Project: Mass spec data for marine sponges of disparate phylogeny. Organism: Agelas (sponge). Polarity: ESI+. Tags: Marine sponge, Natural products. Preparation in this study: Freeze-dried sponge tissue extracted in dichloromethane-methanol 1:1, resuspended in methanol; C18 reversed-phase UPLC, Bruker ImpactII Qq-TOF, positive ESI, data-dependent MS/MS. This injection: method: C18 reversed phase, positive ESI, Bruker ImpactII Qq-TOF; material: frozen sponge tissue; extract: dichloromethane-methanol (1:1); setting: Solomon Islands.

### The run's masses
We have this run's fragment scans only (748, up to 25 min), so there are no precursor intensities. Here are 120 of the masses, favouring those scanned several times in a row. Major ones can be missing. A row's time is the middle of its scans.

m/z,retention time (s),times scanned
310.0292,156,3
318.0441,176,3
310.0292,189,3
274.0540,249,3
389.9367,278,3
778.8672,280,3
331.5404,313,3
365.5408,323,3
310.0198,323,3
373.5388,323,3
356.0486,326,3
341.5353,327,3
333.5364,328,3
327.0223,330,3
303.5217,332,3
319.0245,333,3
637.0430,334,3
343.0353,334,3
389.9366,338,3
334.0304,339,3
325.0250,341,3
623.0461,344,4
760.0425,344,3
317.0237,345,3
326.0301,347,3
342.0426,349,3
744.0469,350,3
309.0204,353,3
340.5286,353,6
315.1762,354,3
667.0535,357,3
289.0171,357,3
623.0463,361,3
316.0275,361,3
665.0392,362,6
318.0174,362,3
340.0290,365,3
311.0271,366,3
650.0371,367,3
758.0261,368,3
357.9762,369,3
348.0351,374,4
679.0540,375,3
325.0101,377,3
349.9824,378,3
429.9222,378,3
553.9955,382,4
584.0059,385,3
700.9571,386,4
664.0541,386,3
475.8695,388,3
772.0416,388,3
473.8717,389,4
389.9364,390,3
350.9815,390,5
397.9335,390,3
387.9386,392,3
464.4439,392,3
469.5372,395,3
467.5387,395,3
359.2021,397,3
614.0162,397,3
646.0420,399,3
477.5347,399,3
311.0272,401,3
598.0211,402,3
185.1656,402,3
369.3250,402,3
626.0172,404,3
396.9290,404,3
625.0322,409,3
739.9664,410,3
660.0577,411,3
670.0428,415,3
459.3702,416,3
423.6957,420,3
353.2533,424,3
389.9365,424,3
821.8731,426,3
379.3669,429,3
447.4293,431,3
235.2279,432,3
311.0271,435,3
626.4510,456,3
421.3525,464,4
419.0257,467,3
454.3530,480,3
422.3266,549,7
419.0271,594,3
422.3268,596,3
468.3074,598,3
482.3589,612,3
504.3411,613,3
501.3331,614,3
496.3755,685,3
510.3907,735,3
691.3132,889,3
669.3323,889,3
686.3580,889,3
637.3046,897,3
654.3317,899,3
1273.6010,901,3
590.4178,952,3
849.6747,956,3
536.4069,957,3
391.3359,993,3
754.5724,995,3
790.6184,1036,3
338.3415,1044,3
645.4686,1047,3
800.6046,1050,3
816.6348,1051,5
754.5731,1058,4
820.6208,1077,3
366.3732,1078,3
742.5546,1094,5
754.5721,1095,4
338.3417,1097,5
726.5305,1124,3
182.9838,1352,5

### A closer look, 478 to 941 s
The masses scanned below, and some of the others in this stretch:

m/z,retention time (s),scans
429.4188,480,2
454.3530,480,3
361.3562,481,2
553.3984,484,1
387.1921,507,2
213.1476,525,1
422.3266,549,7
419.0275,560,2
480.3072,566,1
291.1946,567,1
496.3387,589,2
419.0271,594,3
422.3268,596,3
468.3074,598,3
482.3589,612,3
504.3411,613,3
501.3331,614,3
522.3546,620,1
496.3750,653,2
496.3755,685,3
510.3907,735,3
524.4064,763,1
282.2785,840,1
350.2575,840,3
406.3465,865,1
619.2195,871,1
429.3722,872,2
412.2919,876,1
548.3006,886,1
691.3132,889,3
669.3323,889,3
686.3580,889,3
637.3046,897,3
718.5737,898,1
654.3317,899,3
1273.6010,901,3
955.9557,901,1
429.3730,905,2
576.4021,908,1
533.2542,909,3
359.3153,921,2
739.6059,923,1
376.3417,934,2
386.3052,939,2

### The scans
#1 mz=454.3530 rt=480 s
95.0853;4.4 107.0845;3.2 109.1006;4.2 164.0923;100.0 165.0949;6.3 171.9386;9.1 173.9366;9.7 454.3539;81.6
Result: Tentative composition C27H44N5O+.
Possible structures (probability): 0.25 agelisamine A, CN=c1ncn(C)c2ncn(CC=C(C)CCC3(C)C(C)CCC4(O)C3CCCC4(C)C)c12 as [M+H]+; 0.17 CC(=CCn1cnc2c1c(=N)[n+](C)cn2C)CCC1(C)C(C)CCC2(O)C1CCCC2(C)C as [M]+; 0.58 none of these
Peak assignments: 95.0853 C7H11+; 109.1006 C8H13+; 164.0923 C7H10N5+; 454.3539 precursor

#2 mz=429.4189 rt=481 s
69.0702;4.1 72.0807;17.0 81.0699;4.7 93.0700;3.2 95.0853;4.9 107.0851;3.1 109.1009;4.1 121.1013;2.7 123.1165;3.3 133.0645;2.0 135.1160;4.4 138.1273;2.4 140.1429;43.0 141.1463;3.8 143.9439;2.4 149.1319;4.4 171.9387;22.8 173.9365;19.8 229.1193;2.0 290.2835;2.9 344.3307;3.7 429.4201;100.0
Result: Tentatively CC(C)=CCNCCCCN(CC=C(C)C)CC1C(C)=CCC2C(C)(C)CCCC12C (C29H52N2, [M+H]+). A better scan would help confirm this.
Possible structures for C29H52N2 [M+H]+ (probability): 0.59 CC(C)=CCNCCCCN(CC=C(C)C)CC1C(C)=CCC2C(C)(C)CCCC12C; 0.41 none of these
Peak assignments: 69.0702 C5H9+; 72.0807 C4H10N+; 81.0699 C6H9+; 93.0700 C7H9+; 95.0853 C7H11+; 107.0851 C8H11+; 109.1009 C8H13+; 121.1013 C9H13+; 123.1165 C9H15+; 135.1160 C10H15+; 138.1273 C9H16N+; 140.1429 C9H18N+; 149.1319 C11H17+; 290.2835 C20H36N+ (C9H17N lost); 344.3307 C24H42N+ (C5H11N lost); 429.4201 precursor

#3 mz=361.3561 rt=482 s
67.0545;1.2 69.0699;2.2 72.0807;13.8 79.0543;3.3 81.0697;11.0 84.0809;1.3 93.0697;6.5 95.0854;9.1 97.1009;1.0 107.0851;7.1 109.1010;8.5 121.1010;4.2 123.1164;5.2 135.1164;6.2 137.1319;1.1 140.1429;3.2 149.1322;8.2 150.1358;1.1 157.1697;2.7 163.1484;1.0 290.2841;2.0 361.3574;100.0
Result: Ion C24H45N2+, likely [M+H]+ of C24H44N2; structure open.
Peak assignments: 67.0545 C5H7+; 69.0699 C5H9+; 72.0807 C4H10N+; 79.0543 C6H7+; 81.0697 C6H9+; 84.0809 C5H10N+; 93.0697 C7H9+; 95.0854 C7H11+; 97.1009 C7H13+; 107.0851 C8H11+; 109.1010 C8H13+; 121.1010 C9H13+; 123.1164 C9H15+; 135.1164 C10H15+; 137.1319 C10H17+; 140.1429 C9H18N+; 149.1322 C11H17+; 157.1697 C9H21N2+; 163.1484 C12H19+ (C12H26N2 lost); 290.2841 C20H36N+ (C4H9N lost); 361.3574 precursor

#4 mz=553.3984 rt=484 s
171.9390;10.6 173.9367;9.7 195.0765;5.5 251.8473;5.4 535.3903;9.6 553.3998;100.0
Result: Ion formula C34H53N2O4+; adduct and structure open. A better scan would help confirm this.

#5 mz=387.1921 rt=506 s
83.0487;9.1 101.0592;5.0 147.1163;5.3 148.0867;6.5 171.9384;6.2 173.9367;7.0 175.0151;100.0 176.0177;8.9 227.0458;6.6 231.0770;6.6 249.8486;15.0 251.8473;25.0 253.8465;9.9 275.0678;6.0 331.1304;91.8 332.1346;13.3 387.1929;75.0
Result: Tentative composition C19H32O6P+.
Possible structures for C19H31O6P [M+H]+ (probability): 0.18 CC(C)(C)c1ccc(OP2(=O)OCC(CO)(CO)CO2)c(C(C)(C)C)c1 (in silico); 0.82 none of these
Peak assignments: 83.0487 C5H7O+; 101.0592 C5H9O2+; 147.1163 C11H15+; 175.0151 C6H8O4P+; 227.0458 C10H12O4P+ (C9H20O2 lost); 231.0770 C10H16O4P+ (C9H16O2 lost); 275.0678 C11H16O6P+ (C8H16 lost); 331.1304 C15H24O6P+ (C4H8 lost); 387.1929 precursor

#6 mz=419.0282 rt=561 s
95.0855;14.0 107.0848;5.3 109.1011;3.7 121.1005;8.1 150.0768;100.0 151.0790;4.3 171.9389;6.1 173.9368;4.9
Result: Fragments with one fitting formula: 121.1005 C9H13+, 107.0848 C8H11+, 95.0855 C7H11+.

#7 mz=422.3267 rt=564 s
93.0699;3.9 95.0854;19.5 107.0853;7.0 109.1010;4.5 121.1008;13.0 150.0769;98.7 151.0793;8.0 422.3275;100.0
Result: Ion C26H40N5+, likely [M]+ of C26H40N5; structure open.
Possible structures for C26H40N5 [M]+ (probability): 0.17 CC(=CC[n+]1cn(C)c2ncnc(N)c21)CCC1(C)C(C)CCC2(C)C(C)=CCCC21; 0.13 CC(=CCn1c[n+](C)c2ncnc(N)c21)CCC1(C)C2=CCCC(C)(C)C2CCC1C; 0.12 CC(=CCn1c[n+](C)c2c(N)ncnc21)CCC1(C)C(C)CCC2(C)C(C)=CCCC21; 0.07 agelasine D, C=C1CCC2C(C)(C)CCCC2(C)C1CCC(C)=CCn1c[n+](C)c2ncnc(N)c21; 0.07 CC(=CC[N+]1=CN(C)c2nncc(N)c21)CCC1(C)C2=CCCC(C)(C)C2CCC1C; 0.44 none of these
Peak assignments: 95.0854 C7H11+; 107.0853 C8H11+; 109.1010 C8H13+; 121.1008 C9H13+; 150.0769 C6H8N5+; 422.3275 precursor

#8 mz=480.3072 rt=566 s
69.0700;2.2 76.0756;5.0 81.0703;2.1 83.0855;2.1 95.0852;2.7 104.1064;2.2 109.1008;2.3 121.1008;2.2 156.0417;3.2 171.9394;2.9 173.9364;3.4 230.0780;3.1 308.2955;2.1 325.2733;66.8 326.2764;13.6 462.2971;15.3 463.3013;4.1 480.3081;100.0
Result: Ion C23H47NO7P+, likely [M+H]+ of C23H46NO7P; structure open. Class: Glycerophospholipids.
Possible structures for C23H46NO7P [M+H]+ (probability): 0.15 CCCCCCCC=CCCCCCCCC(=O)OCC(O)COP(=O)(O)OCCNC (in silico); 0.04 CCCCCCC1CC1CCCCCCCC(=O)OCC(O)COP(=O)(O)OCCNC (in silico); 0.81 none of these
Peak assignments: 76.0756 C3H10NO+; 95.0852 C7H11+; 156.0417 C3H11NO4P+; 230.0780 C6H17NO6P+; 325.2733 C20H37O3+ (C3H10NO4P lost); 462.2971 C23H45NO6P+ (H2O lost); 480.3081 precursor

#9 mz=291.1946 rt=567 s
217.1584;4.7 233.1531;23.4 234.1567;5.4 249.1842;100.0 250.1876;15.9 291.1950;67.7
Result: Ion formula C18H27O3+; adduct and structure open.
Peak assignments: 217.1584 C15H21O+ (C3H6O2 lost); 233.1531 C15H21O2+ (C3H6O lost); 249.1842 C16H25O2+ (C2H2O lost); 291.1950 precursor

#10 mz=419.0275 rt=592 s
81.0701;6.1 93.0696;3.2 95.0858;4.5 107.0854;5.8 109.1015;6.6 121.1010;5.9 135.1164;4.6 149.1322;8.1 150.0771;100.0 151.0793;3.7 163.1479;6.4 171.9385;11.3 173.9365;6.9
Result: Fragments with one fitting formula: 163.1479 C12H19+, 150.0771 C6H8N5+, 149.1322 C11H17+, 121.1010 C9H13+, 109.1015 C8H13+, 107.0854 C8H11+, 81.0701 C6H9+.

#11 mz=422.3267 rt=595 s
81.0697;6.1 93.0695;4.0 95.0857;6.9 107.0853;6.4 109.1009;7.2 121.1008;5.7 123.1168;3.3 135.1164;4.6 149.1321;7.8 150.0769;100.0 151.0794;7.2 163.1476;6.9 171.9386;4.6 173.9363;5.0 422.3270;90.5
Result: Ion C26H40N5+, likely [M]+ of C26H40N5; structure open.
Possible structures for C26H40N5 [M]+ (probability): 0.17 CC(=CC[n+]1cn(C)c2ncnc(N)c21)CCC1(C)C(C)CCC2(C)C(C)=CCCC21; 0.13 CC(=CCn1c[n+](C)c2ncnc(N)c21)CCC1(C)C2=CCCC(C)(C)C2CCC1C; 0.12 CC(=CCn1c[n+](C)c2c(N)ncnc21)CCC1(C)C(C)CCC2(C)C(C)=CCCC21; 0.07 agelasine D, C=C1CCC2C(C)(C)CCCC2(C)C1CCC(C)=CCn1c[n+](C)c2ncnc(N)c21; 0.07 CC(=CC[N+]1=CN(C)c2nncc(N)c21)CCC1(C)C2=CCCC(C)(C)C2CCC1C; 0.44 none of these
Peak assignments: 81.0697 C6H9+; 93.0695 C7H9+; 95.0857 C7H11+; 107.0853 C8H11+; 109.1009 C8H13+; 121.1008 C9H13+; 135.1164 C10H15+; 149.1321 C11H17+; 150.0769 C6H8N5+; 163.1476 C12H19+; 422.3270 precursor

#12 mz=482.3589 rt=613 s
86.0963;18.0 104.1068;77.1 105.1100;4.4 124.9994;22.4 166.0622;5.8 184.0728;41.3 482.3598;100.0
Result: LPC O-16:0, C24H52NO6P, [M+H]+ (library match). Branching and the place of the chain on the backbone are not determined. Class: ether lysophosphatidylcholine.
Peak assignments: 86.0963 C5H12N+; 104.1068 C5H14NO+; 124.9994 C2H6O4P+; 166.0622 C5H13NO3P+; 184.0728 C5H15NO4P+; 482.3598 precursor

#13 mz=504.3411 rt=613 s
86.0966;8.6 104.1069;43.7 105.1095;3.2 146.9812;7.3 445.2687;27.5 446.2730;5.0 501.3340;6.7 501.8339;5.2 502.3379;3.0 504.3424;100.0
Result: Comes out with scan 12, and the two masses fit one molecule, C24H52NO6P, as [M+H]+ there and [M+Na]+ here. A weak lead: LPC O-16:0, C24H52NO6P, [M+Na]+.
Peak assignments: 86.0966 C5H12N+; 104.1069 C5H14NO+; 146.9812 C2H5NaO4P+; 445.2687 C21H43NaO6P+ (C3H9N lost)

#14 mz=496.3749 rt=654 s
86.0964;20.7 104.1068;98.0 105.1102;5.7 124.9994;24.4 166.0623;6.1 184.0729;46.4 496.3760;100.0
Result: Likely the lipid LPC O-17:0 (C25H54NO6P, [M+H]+).
Peak assignments: 86.0964 C5H12N+; 104.1068 C5H14NO+; 124.9994 C2H6O4P+; 166.0623 C5H13NO3P+; 184.0729 C5H15NO4P+; 496.3760 precursor

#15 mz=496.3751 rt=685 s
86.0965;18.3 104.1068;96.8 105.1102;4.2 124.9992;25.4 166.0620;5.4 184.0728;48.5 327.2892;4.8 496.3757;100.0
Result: Likely the lipid LPC O-17:0 (C25H54NO6P, [M+H]+).
Peak assignments: 86.0965 C5H12N+; 104.1068 C5H14NO+; 124.9992 C2H6O4P+; 166.0620 C5H13NO3P+; 184.0728 C5H15NO4P+; 327.2892 C20H39O3+; 496.3757 precursor

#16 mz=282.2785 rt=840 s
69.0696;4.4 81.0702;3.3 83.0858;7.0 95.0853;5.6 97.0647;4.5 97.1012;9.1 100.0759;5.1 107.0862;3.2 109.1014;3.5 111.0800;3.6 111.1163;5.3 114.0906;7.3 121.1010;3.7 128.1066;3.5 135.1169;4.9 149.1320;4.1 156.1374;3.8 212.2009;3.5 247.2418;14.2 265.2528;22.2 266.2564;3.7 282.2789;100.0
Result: A weak lead: FA 18:1 amide, C18H35NO, [M+H]+.
Peak assignments: 69.0696 C5H9+; 81.0702 C6H9+; 83.0858 C6H11+ (C12H25NO lost); 95.0853 C7H11+ (C11H25NO lost); 97.0647 C6H9O+ (C12H27N lost); 97.1012 C7H13+ (C11H23NO lost); 100.0759 C5H10NO+ (C13H26 lost); 107.0862 C8H11+; 109.1014 C8H13+ (C10H23NO lost); 111.0800 C7H11O+ (C11H25N lost); 111.1163 C8H15+ (C10H21NO lost); 114.0906 C6H12NO+ (C12H24 lost); 121.1010 C9H13+; 128.1066 C7H14NO+ (C11H22 lost); 135.1169 C10H15+; 149.1320 C11H17+; 156.1374 C9H18NO+ (C9H18 lost); 212.2009 C13H26NO+ (C5H10 lost); 247.2418 C18H31+ (H2O + NH3 lost); 265.2528 C18H33O+ (NH3 lost); 282.2789 precursor

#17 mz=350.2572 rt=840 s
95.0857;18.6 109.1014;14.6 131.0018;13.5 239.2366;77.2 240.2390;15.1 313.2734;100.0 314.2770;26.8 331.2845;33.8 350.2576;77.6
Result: Fragments with one fitting formula: 109.1014 C8H13+, 95.0857 C7H11+.

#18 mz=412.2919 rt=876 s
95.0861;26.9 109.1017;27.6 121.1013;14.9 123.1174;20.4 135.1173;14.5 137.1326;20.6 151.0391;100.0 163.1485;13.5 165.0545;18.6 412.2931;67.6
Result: Tentative composition C27H39O3+. What was isolated is the M+1 isotope of that ion.

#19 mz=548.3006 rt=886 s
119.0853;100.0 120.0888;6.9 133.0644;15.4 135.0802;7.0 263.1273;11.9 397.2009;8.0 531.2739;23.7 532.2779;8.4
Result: Ion C33H42NO6+, likely [M+NH4]+ of C33H38O6; structure open. A better scan would help confirm this.
Peak assignments: 119.0853 C9H11+; 133.0644 C9H9O+; 135.0802 C9H11O+; 263.1273 C15H19O4+; 397.2009 C24H29O5+ (C9H13NO lost); 531.2739 C33H39O6+ (NH3 lost)

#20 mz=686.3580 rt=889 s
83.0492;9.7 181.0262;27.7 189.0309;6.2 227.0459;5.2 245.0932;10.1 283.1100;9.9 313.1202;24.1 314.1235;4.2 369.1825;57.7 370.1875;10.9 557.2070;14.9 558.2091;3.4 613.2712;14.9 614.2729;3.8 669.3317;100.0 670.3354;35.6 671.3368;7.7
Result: Ion C34H58NO9P2+, likely [M+NH4]+ of C34H54O9P2; structure open.
Peak assignments: 83.0492 C5H7O+; 181.0262 C5H10O5P+; 189.0309 C7H10O4P+; 227.0459 C10H12O4P+; 245.0932 C11H18O4P+; 283.1100 C14H20O4P+; 313.1202 C15H22O5P+; 369.1825 C19H30O5P+; 557.2070 C26H39O9P2+ (C8H19N lost); 669.3317 C34H55O9P2+ (NH3 lost)

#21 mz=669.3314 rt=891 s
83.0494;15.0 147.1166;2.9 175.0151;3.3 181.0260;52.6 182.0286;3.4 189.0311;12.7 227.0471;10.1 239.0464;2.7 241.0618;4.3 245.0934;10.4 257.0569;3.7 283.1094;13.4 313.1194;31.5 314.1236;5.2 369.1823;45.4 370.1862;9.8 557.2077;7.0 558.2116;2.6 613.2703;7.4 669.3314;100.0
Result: Appears at about the same time as scan 20, and the two masses fit one molecule, C34H54O9P2, as [M+NH4]+ there and [M+H]+ here. The ion is then C34H55O9P2+.
Peak assignments: 83.0494 C5H7O+; 147.1166 C11H15+; 175.0151 C6H8O4P+; 181.0260 C5H10O5P+; 189.0311 C7H10O4P+; 227.0471 C10H12O4P+; 239.0464 C11H12O4P+; 241.0618 C11H14O4P+; 245.0934 C11H18O4P+; 257.0569 C11H14O5P+; 283.1094 C14H20O4P+; 313.1194 C15H22O5P+; 369.1823 C19H30O5P+; 557.2077 C26H39O9P2+ (C8H16 lost); 613.2703 C30H47O9P2+ (C4H8 lost); 669.3314 precursor

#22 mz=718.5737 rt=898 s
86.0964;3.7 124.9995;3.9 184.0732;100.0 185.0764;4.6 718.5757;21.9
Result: Ion C40H81NO7P+, likely [M+H]+ of C40H80NO7P; structure open. Class: Glycerophospholipids.
Peak assignments: 184.0732 C5H15NO4P+; 718.5757 precursor

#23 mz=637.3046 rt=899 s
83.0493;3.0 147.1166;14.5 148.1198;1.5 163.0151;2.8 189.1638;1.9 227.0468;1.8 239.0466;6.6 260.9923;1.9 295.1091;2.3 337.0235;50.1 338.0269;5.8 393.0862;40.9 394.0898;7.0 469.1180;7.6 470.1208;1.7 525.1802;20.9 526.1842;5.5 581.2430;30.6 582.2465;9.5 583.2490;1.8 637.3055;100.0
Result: Tentative composition C33H51O8P2+.
Possible structures for C33H50O8P2 [M+H]+ (probability): 0.47 CC(C)(C)c1ccc(OP2(=O)OCC3(CO2)COP(=O)(Oc2ccc(C(C)(C)C)cc2C(C)(C)C)OC3)c(C(C)(C)C)c1; 0.53 none of these
Peak assignments: 83.0493 C5H7O+; 147.1166 C11H15+; 163.0151 C5H8O4P+; 239.0466 C11H12O4P+; 295.1091 C15H20O4P+; 337.0235 C11H15O8P2+; 393.0862 C15H23O8P2+; 469.1180 C21H27O8P2+ (C12H24 lost); 525.1802 C25H35O8P2+ (C8H16 lost); 581.2430 C29H43O8P2+ (C4H8 lost); 637.3055 precursor

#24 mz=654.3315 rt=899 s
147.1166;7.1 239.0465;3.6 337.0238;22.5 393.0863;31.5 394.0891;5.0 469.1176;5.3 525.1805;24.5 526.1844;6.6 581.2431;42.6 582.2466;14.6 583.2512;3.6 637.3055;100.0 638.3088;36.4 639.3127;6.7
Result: Tentative composition C33H54NO8P2+. This spectrum alone may not be enough to confirm it.
Possible structures for C33H50O8P2 [M+NH4]+ (probability): 0.30 CC(C)(C)c1ccc(OP2(=O)OCC3(CO2)COP(=O)(Oc2ccc(C(C)(C)C)cc2C(C)(C)C)OC3)c(C(C)(C)C)c1; 0.70 none of these
Peak assignments: 147.1166 C11H15+; 337.0238 C11H15O8P2+; 393.0863 C15H23O8P2+; 469.1176 C21H27O8P2+ (C12H27N lost); 525.1805 C25H35O8P2+ (C8H19N lost); 581.2431 C29H43O8P2+ (C4H11N lost); 637.3055 C33H51O8P2+ (NH3 lost)

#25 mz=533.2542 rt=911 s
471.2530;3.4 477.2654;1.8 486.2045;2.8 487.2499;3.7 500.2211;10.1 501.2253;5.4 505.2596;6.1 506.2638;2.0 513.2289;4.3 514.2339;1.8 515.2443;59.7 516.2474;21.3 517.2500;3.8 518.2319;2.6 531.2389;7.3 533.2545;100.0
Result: Tentative composition C33H33N4O3+.
Peak assignments: 471.2530 C32H31N4+ (CH2O3 lost); 487.2499 C32H31N4O+ (CH2O2 lost); 500.2211 C32H28N4O2+•; 505.2596 C32H33N4O2+ (CO lost); 515.2443 C33H31N4O2+ (H2O lost); 533.2545 precursor

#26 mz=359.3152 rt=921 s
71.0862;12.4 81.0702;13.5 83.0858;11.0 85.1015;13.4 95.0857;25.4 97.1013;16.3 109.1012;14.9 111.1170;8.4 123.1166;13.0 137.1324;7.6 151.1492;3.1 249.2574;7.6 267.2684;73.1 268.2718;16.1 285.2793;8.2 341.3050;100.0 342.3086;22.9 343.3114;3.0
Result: [M+H]+ of C21H42O4. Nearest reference: MG 18:0; the fit is partial. (monoacylglycerol).
Peak assignments: 71.0862 C5H11+; 81.0702 C6H9+; 83.0858 C6H11+; 85.1015 C6H13+; 95.0857 C7H11+; 97.1013 C7H13+; 109.1012 C8H13+; 111.1170 C8H15+; 123.1166 C9H15+; 137.1324 C10H17+; 249.2574 C18H33+; 267.2684 C18H35O+ (C3H8O3 lost); 285.2793 C18H37O2+ (C3H6O2 lost); 341.3050 C21H41O3+ (H2O lost)

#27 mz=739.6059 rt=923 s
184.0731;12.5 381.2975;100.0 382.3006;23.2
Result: Elutes with scan 26, and the two masses fit one molecule, C21H42O4, as [M+H]+ there and [2M+Na]+ here. So this ion is probably C42H84NaO8+.
Peak assignments: 381.2975 C21H42NaO4+

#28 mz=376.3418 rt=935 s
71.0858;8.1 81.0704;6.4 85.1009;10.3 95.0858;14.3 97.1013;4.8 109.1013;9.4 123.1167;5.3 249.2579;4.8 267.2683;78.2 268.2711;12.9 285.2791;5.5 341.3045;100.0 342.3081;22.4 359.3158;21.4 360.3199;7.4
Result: Likely the lipid MG 18:0 (C21H42O4, [M+NH4]+).
Peak assignments: 71.0858 C5H11+; 81.0704 C6H9+; 85.1009 C6H13+; 95.0858 C7H11+; 97.1013 C7H13+; 109.1013 C8H13+; 123.1167 C9H15+; 249.2579 C18H33+; 267.2683 C18H35O+; 285.2791 C18H37O2+ (C3H9NO2 lost); 341.3045 C21H41O3+ (H2O + NH3 lost); 359.3158 C21H43O4+ (NH3 lost)

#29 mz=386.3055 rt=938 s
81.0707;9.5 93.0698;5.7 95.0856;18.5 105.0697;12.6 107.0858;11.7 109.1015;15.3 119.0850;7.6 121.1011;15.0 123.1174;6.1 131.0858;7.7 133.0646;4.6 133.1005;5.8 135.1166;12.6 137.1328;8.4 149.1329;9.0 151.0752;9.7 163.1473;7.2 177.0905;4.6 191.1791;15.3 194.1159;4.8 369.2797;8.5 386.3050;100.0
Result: Ion formula C25H40NO2+; adduct and structure open.
Peak assignments: 81.0707 C6H9+; 93.0698 C7H9+; 95.0856 C7H11+; 105.0697 C8H9+; 107.0858 C8H11+; 109.1015 C8H13+; 119.0850 C9H11+; 121.1011 C9H13+; 123.1174 C9H15+; 131.0858 C10H11+; 133.0646 C9H9O+; 133.1005 C10H13+; 135.1166 C10H15+; 137.1328 C10H17+; 149.1329 C11H17+; 151.0752 C9H11O2+; 163.1473 C12H19+; 177.0905 C11H13O2+; 191.1791 C14H23+ (C11H17NO2 lost); 369.2797 C25H37O2+ (NH3 lost); 386.3050 precursor

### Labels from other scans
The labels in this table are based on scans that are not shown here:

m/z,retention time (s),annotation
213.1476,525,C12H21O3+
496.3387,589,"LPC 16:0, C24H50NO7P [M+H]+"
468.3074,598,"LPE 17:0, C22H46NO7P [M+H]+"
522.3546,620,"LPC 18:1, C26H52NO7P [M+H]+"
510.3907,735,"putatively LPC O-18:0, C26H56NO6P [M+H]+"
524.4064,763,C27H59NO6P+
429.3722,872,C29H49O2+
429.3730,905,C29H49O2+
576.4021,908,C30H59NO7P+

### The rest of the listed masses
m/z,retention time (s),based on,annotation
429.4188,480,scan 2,"tentatively CC(C)=CCNCCCCN(CC=C(C)C)CC1C(C)=CCC2C(C)(C)CCCC12C, C29H52N2 [M+H]+"
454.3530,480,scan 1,tentatively C27H44N5O+
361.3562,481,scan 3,probably C24H44N2 [M+H]+
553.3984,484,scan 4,probably C34H53N2O4+
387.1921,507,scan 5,tentatively C19H32O6P+
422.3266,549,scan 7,probably C26H40N5 [M]+
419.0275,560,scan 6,unassigned
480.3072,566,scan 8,probably C23H46NO7P [M+H]+
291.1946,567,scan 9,C18H27O3+
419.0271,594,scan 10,unassigned
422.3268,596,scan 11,probably C26H40N5 [M]+
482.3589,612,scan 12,"putatively LPC O-16:0, C24H52NO6P [M+H]+"
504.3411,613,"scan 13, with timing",probably [M+Na]+ of the molecule that gives 482.3589 (putatively LPC O-16:0)
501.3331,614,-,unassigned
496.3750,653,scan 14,"likely LPC O-17:0, C25H54NO6P [M+H]+"
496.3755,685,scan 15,"likely LPC O-17:0, C25H54NO6P [M+H]+"
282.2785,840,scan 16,"tentatively FA 18:1 amide, C18H35NO [M+H]+, usually a lab contaminant"
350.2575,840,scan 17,unassigned
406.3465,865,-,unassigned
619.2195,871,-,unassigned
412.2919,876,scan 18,perhaps an isotope peak of C27H39O3+
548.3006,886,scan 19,probably C33H38O6 [M+NH4]+
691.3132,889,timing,probably [M+Na]+ of the molecule that gives 686.3580 (C34H54O9P2)
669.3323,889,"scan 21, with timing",probably [M+H]+ of the molecule that gives 686.3580 (C34H54O9P2)
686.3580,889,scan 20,probably C34H54O9P2 [M+NH4]+
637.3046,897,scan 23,tentatively C33H51O8P2+
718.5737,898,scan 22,probably C40H80NO7P [M+H]+
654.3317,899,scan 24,tentatively C33H54NO8P2+
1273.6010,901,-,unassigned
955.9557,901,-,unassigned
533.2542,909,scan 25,tentatively C33H33N4O3+
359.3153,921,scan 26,"tentatively MG 18:0 or an isomer, C21H42O4 [M+H]+"
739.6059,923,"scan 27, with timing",probably [2M+Na]+ of the molecule that gives 359.3153 (tentatively MG 18:0 or an isomer)
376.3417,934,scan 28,"likely MG 18:0, C21H42O4 [M+NH4]+"
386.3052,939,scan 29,C25H40NO2+

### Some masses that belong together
- At 612 s, 2 masses probably come from one molecule, putatively LPC O-16:0 (C24H52NO6P): 482.3589 [M+H]+ and 504.3411 [M+Na]+.
- At 889 s, 3 masses probably come from one molecule, C34H54O9P2: 686.3580 [M+NH4]+, 669.3323 [M+H]+ and 691.3132 [M+Na]+.
- At 921 s, 2 masses probably come from one molecule, tentatively MG 18:0 or an isomer (C21H42O4): 359.3153 [M+H]+ and 739.6059 [2M+Na]+.